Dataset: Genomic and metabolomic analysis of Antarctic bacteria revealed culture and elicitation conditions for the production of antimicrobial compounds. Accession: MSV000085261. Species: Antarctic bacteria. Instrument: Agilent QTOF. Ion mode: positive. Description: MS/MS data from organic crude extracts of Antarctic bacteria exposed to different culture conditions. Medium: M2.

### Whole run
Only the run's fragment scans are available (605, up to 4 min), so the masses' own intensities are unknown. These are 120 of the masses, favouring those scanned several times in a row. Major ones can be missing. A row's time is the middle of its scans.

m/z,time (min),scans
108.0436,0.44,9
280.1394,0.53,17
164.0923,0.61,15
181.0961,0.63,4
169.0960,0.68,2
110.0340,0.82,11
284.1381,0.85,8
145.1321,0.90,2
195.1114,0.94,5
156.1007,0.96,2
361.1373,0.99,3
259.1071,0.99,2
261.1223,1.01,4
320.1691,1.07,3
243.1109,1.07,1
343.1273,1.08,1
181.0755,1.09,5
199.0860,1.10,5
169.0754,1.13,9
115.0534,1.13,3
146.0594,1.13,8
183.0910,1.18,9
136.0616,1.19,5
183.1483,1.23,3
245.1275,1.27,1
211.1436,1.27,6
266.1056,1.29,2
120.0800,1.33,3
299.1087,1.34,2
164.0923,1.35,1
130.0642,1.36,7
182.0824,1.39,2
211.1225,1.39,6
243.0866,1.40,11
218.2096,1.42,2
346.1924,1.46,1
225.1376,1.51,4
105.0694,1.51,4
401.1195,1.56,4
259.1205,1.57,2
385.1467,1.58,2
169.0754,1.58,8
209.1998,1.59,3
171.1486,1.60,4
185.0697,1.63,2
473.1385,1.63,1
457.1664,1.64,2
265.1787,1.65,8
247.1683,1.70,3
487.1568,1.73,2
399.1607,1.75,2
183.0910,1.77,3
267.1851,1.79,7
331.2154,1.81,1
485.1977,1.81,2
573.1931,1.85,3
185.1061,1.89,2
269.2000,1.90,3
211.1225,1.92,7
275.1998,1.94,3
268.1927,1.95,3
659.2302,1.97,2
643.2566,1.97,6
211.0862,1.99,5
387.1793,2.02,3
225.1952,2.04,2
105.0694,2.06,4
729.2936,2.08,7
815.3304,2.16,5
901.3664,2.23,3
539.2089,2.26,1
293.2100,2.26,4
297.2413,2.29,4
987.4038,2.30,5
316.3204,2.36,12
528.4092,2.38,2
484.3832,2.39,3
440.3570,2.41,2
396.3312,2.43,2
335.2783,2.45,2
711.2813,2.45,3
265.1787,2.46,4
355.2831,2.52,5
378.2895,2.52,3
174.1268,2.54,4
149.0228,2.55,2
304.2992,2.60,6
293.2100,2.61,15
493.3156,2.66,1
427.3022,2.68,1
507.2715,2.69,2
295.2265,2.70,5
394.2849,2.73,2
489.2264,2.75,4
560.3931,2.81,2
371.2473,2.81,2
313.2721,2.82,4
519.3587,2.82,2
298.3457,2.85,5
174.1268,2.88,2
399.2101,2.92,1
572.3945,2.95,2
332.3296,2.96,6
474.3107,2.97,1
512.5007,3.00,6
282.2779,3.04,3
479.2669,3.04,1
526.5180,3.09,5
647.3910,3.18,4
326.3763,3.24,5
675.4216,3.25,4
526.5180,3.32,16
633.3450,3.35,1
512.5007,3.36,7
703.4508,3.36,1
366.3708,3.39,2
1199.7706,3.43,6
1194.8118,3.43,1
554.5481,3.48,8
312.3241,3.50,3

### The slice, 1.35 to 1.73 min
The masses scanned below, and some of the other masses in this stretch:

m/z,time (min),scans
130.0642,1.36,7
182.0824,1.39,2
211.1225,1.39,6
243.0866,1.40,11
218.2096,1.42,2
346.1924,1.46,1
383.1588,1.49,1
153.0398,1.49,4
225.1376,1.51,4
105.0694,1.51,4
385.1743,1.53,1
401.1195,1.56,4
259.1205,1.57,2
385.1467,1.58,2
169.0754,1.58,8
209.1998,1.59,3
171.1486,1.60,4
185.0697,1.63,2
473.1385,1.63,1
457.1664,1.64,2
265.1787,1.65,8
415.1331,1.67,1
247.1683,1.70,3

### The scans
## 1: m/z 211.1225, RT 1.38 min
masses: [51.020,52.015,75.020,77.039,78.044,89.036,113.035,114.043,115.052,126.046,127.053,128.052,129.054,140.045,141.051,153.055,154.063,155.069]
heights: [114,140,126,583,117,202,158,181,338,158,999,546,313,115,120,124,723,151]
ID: Tentative composition C14H15N2+. A better scan would help confirm this. Much of the strong signal is not assigned to this ion.

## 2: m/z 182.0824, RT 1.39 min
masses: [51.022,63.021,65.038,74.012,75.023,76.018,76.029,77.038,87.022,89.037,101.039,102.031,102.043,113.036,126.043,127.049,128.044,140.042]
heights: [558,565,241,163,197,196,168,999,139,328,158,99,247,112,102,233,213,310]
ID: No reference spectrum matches. No confident formula. Low-mass fragments fit 65.038 C5H5+.

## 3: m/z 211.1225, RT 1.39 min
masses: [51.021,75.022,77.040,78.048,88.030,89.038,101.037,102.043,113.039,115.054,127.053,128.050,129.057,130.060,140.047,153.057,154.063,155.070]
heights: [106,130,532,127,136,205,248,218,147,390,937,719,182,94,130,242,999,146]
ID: Peaks explained: 154.063 C11H8N+, 128.050 C9H6N+, 127.053 C10H7+, 77.040 C6H5+. Likely formula C14H14N2 ([M+H]+, ion C14H15N2+). Estimated probability 0.95.
Chance of each structure for C14H14N2 [M+H]+:
- 0.41 1-propyl-9H-pyrido[3,4-b]indole, CCCc1nccc2c1[nH]c1ccccc12
- 0.59 something else

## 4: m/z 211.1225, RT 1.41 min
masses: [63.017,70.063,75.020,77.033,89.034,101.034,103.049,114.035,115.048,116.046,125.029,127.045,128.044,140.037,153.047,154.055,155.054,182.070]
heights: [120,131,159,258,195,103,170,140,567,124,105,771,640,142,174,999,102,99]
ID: Tentative composition C14H15N2+. A better scan would help confirm this. Much of the strong signal is not assigned to this ion.

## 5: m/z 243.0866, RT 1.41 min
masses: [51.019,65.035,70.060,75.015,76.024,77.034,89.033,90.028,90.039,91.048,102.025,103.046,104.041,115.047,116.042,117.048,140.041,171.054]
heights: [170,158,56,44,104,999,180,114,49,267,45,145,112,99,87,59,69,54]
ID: [M+H]+ of C12H10N4O2, probably lumichrome, Cc1cc2nc3[nH]c(=O)[nH]c(=O)c3nc2cc1C. A better scan would help confirm this. Estimated probability 0.72.
Chance of each structure for C12H10N4O2 [M+H]+:
- 0.72 lumichrome, Cc1cc2nc3[nH]c(=O)[nH]c(=O)c3nc2cc1C
- 0.03 6,9-dimethyl-1H-benzo[g]pteridine-2,4-dione, Cc1ccc(C)c2nc3c(=O)[nH]c(=O)[nH]c3nc12
- 0.25 something else

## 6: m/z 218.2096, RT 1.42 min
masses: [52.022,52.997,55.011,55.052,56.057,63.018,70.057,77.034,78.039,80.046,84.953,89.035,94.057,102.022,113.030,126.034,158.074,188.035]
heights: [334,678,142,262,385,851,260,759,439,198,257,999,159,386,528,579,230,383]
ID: Tentative composition C12H28NO2+. A better scan would help confirm this. Much of the strong signal is not assigned to this ion.

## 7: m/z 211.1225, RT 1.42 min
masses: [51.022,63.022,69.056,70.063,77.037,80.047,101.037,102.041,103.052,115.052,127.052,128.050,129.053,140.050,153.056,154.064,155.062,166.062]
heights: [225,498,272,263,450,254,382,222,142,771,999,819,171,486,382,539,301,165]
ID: Likely formula C14H14N2 ([M+H]+, ion C14H15N2+). A better scan would help confirm this. Estimated probability 0.89.
Chance of each structure for C14H14N2 [M+H]+:
- 0.37 1-propyl-9H-pyrido[3,4-b]indole, CCCc1nccc2c1[nH]c1ccccc12
- 0.63 something else

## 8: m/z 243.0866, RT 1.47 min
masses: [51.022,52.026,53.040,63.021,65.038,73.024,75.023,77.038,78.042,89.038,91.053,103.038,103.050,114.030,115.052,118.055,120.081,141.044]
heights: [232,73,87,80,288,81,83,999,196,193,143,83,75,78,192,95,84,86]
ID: Fragments: 89.038 C7H5+, 77.038 C6H5+, 65.038 C5H5+, 51.022 C4H3+. C12H10N4O2, seen as [M+H]+; assigned to lumichrome, Cc1cc2nc3[nH]c(=O)[nH]c(=O)c3nc2cc1C. Estimated probability 0.92. Class: Pteridines and derivatives.
Chance of each structure for C12H10N4O2 [M+H]+:
- 0.92 lumichrome, Cc1cc2nc3[nH]c(=O)[nH]c(=O)c3nc2cc1C
- 0.08 something else

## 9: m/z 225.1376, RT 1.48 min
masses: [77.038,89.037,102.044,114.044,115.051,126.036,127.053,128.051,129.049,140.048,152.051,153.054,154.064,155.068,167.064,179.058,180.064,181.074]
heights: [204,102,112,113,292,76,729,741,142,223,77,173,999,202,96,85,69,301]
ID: Peaks explained: 181.074 C12H9N2+, 154.064 C11H8N+, 140.048 C10H6N+, 128.051 C9H6N+, 127.053 C10H7+, 77.038 C6H5+. Likely formula C15H16N2 ([M+H]+, ion C15H17N2+). Estimated probability 0.83.
Chance of each structure for C15H16N2 [M+H]+:
- 0.23 1-butyl-9H-pyrido[3,4-b]indole, CCCCc1nccc2c1[nH]c1ccccc12
- 0.17 1-(2-methylpropyl)-9H-pyrido[3,4-b]indole, CC(C)Cc1nccc2c1[nH]c1ccccc12
- 0.60 something else

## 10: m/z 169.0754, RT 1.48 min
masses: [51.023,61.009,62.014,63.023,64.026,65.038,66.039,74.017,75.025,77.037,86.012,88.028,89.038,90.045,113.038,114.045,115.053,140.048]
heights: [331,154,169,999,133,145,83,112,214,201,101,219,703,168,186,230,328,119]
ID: Assigned product ions: 115.053 C9H7+, 89.038 C7H5+, 63.023 C5H3+, 51.023 C4H3+. Tentatively Norharman, c1ccc2c(c1)[nH]c1cnccc12 (C11H8N2, [M+H]+). Estimated probability 0.53.
Chance of each structure for C11H8N2 [M+H]+:
- 0.53 Norharman, c1ccc2c(c1)[nH]c1cnccc12
- 0.04 C1=Cc2c[nH]c3cccc(c23)C=N1
- 0.43 something else

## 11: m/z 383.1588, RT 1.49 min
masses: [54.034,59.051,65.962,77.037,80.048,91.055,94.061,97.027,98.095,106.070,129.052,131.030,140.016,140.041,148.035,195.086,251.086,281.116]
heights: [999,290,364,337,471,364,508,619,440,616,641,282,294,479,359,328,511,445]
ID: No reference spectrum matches. No confident formula. Low-mass fragments fit 98.095 C6H12N+, 59.051 C3H7O+, 54.034 C3H4N+.

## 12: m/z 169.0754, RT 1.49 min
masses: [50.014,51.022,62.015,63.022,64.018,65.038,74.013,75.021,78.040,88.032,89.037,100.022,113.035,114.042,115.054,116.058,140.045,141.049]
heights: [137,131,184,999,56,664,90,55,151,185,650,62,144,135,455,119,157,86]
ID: Assigned product ions: 65.038 C5H5+, 63.022 C5H3+. Tentatively Norharman, c1ccc2c(c1)[nH]c1cnccc12 (C11H8N2, [M+H]+). Estimated probability 0.52.
Chance of each structure for C11H8N2 [M+H]+:
- 0.52 Norharman, c1ccc2c(c1)[nH]c1cnccc12
- 0.04 C1=Cc2c[nH]c3cccc(c23)C=N1
- 0.44 something else

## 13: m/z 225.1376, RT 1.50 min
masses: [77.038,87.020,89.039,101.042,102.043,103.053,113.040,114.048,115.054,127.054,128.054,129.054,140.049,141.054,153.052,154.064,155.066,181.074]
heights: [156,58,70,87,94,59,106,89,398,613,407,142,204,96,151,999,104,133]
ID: Peaks explained: 154.064 C11H8N+, 127.054 C10H7+. Likely formula C15H16N2 ([M+H]+, ion C15H17N2+). Estimated probability 0.83.
Chance of each structure for C15H16N2 [M+H]+:
- 0.23 1-butyl-9H-pyrido[3,4-b]indole, CCCCc1nccc2c1[nH]c1ccccc12
- 0.17 1-(2-methylpropyl)-9H-pyrido[3,4-b]indole, CC(C)Cc1nccc2c1[nH]c1ccccc12
- 0.60 something else

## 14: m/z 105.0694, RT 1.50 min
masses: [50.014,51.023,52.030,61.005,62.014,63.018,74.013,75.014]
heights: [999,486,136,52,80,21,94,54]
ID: The ion is C8H9+. Estimated probability 1.00.

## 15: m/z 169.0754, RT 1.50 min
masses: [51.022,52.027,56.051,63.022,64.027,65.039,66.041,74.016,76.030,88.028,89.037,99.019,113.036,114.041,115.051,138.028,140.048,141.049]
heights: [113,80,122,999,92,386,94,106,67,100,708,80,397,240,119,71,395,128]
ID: Likely formula C11H8N2 ([M+H]+, ion C11H9N2+). A better scan would help confirm this. Estimated probability 0.93.
Chance of each structure for C11H8N2 [M+H]+:
- 0.18 Norharman, c1ccc2c(c1)[nH]c1cnccc12
- 0.07 C1=Cc2c[nH]c3cccc(c23)C=N1
- 0.75 something else

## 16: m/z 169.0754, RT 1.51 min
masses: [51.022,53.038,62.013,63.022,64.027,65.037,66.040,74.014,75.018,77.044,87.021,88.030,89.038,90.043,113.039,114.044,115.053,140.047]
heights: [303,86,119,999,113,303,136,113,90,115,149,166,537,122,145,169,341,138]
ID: Assigned product ions: 115.053 C9H7+, 89.038 C7H5+, 63.022 C5H3+, 51.022 C4H3+. Tentatively Norharman, c1ccc2c(c1)[nH]c1cnccc12 (C11H8N2, [M+H]+). Estimated probability 0.53.
Chance of each structure for C11H8N2 [M+H]+:
- 0.53 Norharman, c1ccc2c(c1)[nH]c1cnccc12
- 0.04 C1=Cc2c[nH]c3cccc(c23)C=N1
- 0.43 something else

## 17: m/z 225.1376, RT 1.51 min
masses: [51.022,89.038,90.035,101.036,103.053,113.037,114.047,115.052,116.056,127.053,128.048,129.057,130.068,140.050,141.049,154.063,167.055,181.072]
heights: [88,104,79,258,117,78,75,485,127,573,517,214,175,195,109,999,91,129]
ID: Peaks explained: 154.063 C11H8N+, 140.050 C10H6N+, 128.048 C9H6N+, 127.053 C10H7+, 115.052 C9H7+, 103.053 C8H7+. Likely formula C15H16N2 ([M+H]+, ion C15H17N2+). Estimated probability 0.82.
Chance of each structure for C15H16N2 [M+H]+:
- 0.23 1-butyl-9H-pyrido[3,4-b]indole, CCCCc1nccc2c1[nH]c1ccccc12
- 0.17 1-(2-methylpropyl)-9H-pyrido[3,4-b]indole, CC(C)Cc1nccc2c1[nH]c1ccccc12
- 0.60 something else

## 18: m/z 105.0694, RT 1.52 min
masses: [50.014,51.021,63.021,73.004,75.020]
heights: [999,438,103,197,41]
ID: The ion is C8H9+. A better scan would help confirm this. Estimated probability 0.98.

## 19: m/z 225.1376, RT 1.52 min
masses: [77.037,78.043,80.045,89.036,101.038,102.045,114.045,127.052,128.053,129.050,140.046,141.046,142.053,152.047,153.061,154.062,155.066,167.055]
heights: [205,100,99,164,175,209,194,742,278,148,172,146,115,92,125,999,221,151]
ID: The ion is C15H17N2+. A better scan would help confirm this. Much of the strong signal is not assigned to this ion.

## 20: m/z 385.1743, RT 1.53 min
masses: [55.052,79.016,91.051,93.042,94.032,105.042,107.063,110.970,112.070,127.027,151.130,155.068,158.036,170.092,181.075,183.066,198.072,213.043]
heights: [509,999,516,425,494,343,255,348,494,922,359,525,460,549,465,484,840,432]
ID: Tentative composition C21H25N2O5+. This ion alone may not settle the call. Estimated probability 0.79.

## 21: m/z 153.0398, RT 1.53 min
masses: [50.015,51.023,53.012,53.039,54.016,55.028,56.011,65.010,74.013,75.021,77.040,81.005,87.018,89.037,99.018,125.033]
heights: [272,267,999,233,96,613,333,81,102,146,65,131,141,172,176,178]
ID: Assigned product ions: 55.028 C2H3N2+, 53.012 C2HN2+. Likely formula C5H4N4O2 ([M+H]+, ion C5H5N4O2+). Estimated probability 0.93.

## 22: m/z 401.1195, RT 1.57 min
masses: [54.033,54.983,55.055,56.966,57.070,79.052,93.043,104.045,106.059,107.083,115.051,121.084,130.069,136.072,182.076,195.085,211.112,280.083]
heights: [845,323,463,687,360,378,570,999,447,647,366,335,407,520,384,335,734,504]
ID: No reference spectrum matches. No confident formula. Low-mass fragments fit 121.084 C5H13O3+, 57.070 C4H9+, 55.055 C4H7+, 54.033 C3H4N+.

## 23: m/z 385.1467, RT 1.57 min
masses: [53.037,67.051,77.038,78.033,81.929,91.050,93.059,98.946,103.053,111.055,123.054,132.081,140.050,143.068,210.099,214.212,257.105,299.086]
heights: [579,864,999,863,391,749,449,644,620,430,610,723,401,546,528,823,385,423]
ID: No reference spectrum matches. No confident formula. Low-mass fragments fit 132.081 C9H10N+.

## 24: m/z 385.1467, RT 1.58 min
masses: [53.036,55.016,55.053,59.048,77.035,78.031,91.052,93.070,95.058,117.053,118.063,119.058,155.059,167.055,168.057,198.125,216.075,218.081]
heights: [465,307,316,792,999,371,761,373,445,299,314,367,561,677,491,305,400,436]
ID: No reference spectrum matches. No confident formula. Low-mass fragments fit 117.053 C5H9O3+, 93.070 C7H9+, 59.048 C3H7O+, 55.053 C4H7+.

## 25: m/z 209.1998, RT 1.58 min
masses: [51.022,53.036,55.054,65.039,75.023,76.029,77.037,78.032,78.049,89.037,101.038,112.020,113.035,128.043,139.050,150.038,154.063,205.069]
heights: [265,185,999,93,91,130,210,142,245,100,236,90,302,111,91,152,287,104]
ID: Tentative composition C13H25N2+. A better scan would help confirm this.

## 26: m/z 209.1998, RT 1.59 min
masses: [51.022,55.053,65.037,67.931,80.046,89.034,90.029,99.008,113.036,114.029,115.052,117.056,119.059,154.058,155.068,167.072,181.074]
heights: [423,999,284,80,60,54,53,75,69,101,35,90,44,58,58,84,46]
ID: The ion is C13H25N2+. A better scan would help confirm this. Estimated probability 0.96.
Chance of each structure for C13H24N2 [M+H]+:
- 0.13 N,N'-dicyclohexylmethanimidamide, C(=NC1CCCCC1)NC1CCCCC1
- 0.87 something else

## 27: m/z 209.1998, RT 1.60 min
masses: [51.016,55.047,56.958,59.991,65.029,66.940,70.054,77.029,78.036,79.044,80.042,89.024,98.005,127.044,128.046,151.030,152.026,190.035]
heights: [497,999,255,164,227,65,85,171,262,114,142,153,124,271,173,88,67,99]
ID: Tentative composition C13H25N2+. A better scan would help confirm this. Much of the strong signal is not assigned to this ion.

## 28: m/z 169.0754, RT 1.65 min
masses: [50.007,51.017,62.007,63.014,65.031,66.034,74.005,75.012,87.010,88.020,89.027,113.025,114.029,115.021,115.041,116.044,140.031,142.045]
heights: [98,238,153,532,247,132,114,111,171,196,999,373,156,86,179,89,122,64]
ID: The ion is C11H9N2+. A better scan would help confirm this. Much of the strong signal is not assigned to this ion.

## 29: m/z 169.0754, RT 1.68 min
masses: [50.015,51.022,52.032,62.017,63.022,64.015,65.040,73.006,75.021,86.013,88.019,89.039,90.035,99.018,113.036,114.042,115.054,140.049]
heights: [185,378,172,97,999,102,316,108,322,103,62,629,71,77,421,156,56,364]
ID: Fragment formulas: 89.039 C7H5+, 63.022 C5H3+, 51.022 C4H3+. Tentatively Norharman, c1ccc2c(c1)[nH]c1cnccc12 (C11H8N2, [M+H]+). Estimated probability 0.51.
Chance of each structure for C11H8N2 [M+H]+:
- 0.51 Norharman, c1ccc2c(c1)[nH]c1cnccc12
- 0.04 C1=Cc2c[nH]c3cccc(c23)C=N1
- 0.45 something else

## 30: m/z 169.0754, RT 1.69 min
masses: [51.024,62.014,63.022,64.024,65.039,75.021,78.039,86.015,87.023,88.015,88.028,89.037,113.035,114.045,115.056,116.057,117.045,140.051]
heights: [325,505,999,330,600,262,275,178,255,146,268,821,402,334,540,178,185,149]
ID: Assigned ions: 89.037 C7H5+, 65.039 C5H5+, 63.022 C5H3+. Tentatively Norharman, c1ccc2c(c1)[nH]c1cnccc12 (C11H8N2, [M+H]+). Estimated probability 0.52.
Chance of each structure for C11H8N2 [M+H]+:
- 0.52 Norharman, c1ccc2c(c1)[nH]c1cnccc12
- 0.04 C1=Cc2c[nH]c3cccc(c23)C=N1
- 0.44 something else

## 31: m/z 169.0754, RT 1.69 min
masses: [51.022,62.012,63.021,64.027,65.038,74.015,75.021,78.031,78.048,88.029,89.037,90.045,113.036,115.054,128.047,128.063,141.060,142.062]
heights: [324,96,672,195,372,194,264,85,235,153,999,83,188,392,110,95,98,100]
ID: Likely formula C11H8N2 ([M+H]+, ion C11H9N2+). A better scan would help confirm this. Estimated probability 0.93.
Chance of each structure for C11H8N2 [M+H]+:
- 0.18 Norharman, c1ccc2c(c1)[nH]c1cnccc12
- 0.07 C1=Cc2c[nH]c3cccc(c23)C=N1
- 0.75 something else

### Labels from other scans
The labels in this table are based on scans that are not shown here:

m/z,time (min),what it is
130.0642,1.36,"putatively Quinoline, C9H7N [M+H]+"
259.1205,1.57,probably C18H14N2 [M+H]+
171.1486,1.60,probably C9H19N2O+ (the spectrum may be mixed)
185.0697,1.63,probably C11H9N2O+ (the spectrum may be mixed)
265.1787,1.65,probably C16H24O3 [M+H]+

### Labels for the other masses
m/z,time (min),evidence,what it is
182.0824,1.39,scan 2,unlabelled
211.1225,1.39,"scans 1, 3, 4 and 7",probably C14H14N2 [M+H]+
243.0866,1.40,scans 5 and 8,"likely lumichrome, C12H10N4O2 [M+H]+"
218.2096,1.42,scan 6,tentatively C12H28NO2+ (the spectrum may be mixed)
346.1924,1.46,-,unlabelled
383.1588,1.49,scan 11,unlabelled
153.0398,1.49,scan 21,probably C5H4N4O2 [M+H]+
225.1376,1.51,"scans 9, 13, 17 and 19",probably C15H16N2 [M+H]+
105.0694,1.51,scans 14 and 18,C8H9+
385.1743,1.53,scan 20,tentatively C21H25N2O5+
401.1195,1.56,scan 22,unlabelled
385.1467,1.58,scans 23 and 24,unlabelled
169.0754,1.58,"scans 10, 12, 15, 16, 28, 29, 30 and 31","tentatively Norharman, C11H8N2 [M+H]+"
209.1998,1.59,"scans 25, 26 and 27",tentatively C13H25N2+
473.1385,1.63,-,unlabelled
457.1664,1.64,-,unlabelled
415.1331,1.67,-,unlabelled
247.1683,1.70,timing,probably [M+H-H2O]+ of the molecule that gives 265.1787 (C16H24O3)

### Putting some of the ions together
- At 1.65 min, 2 masses probably come from one molecule, C16H24O3: 265.1787 [M+H]+ and 247.1683 [M+H-H2O]+.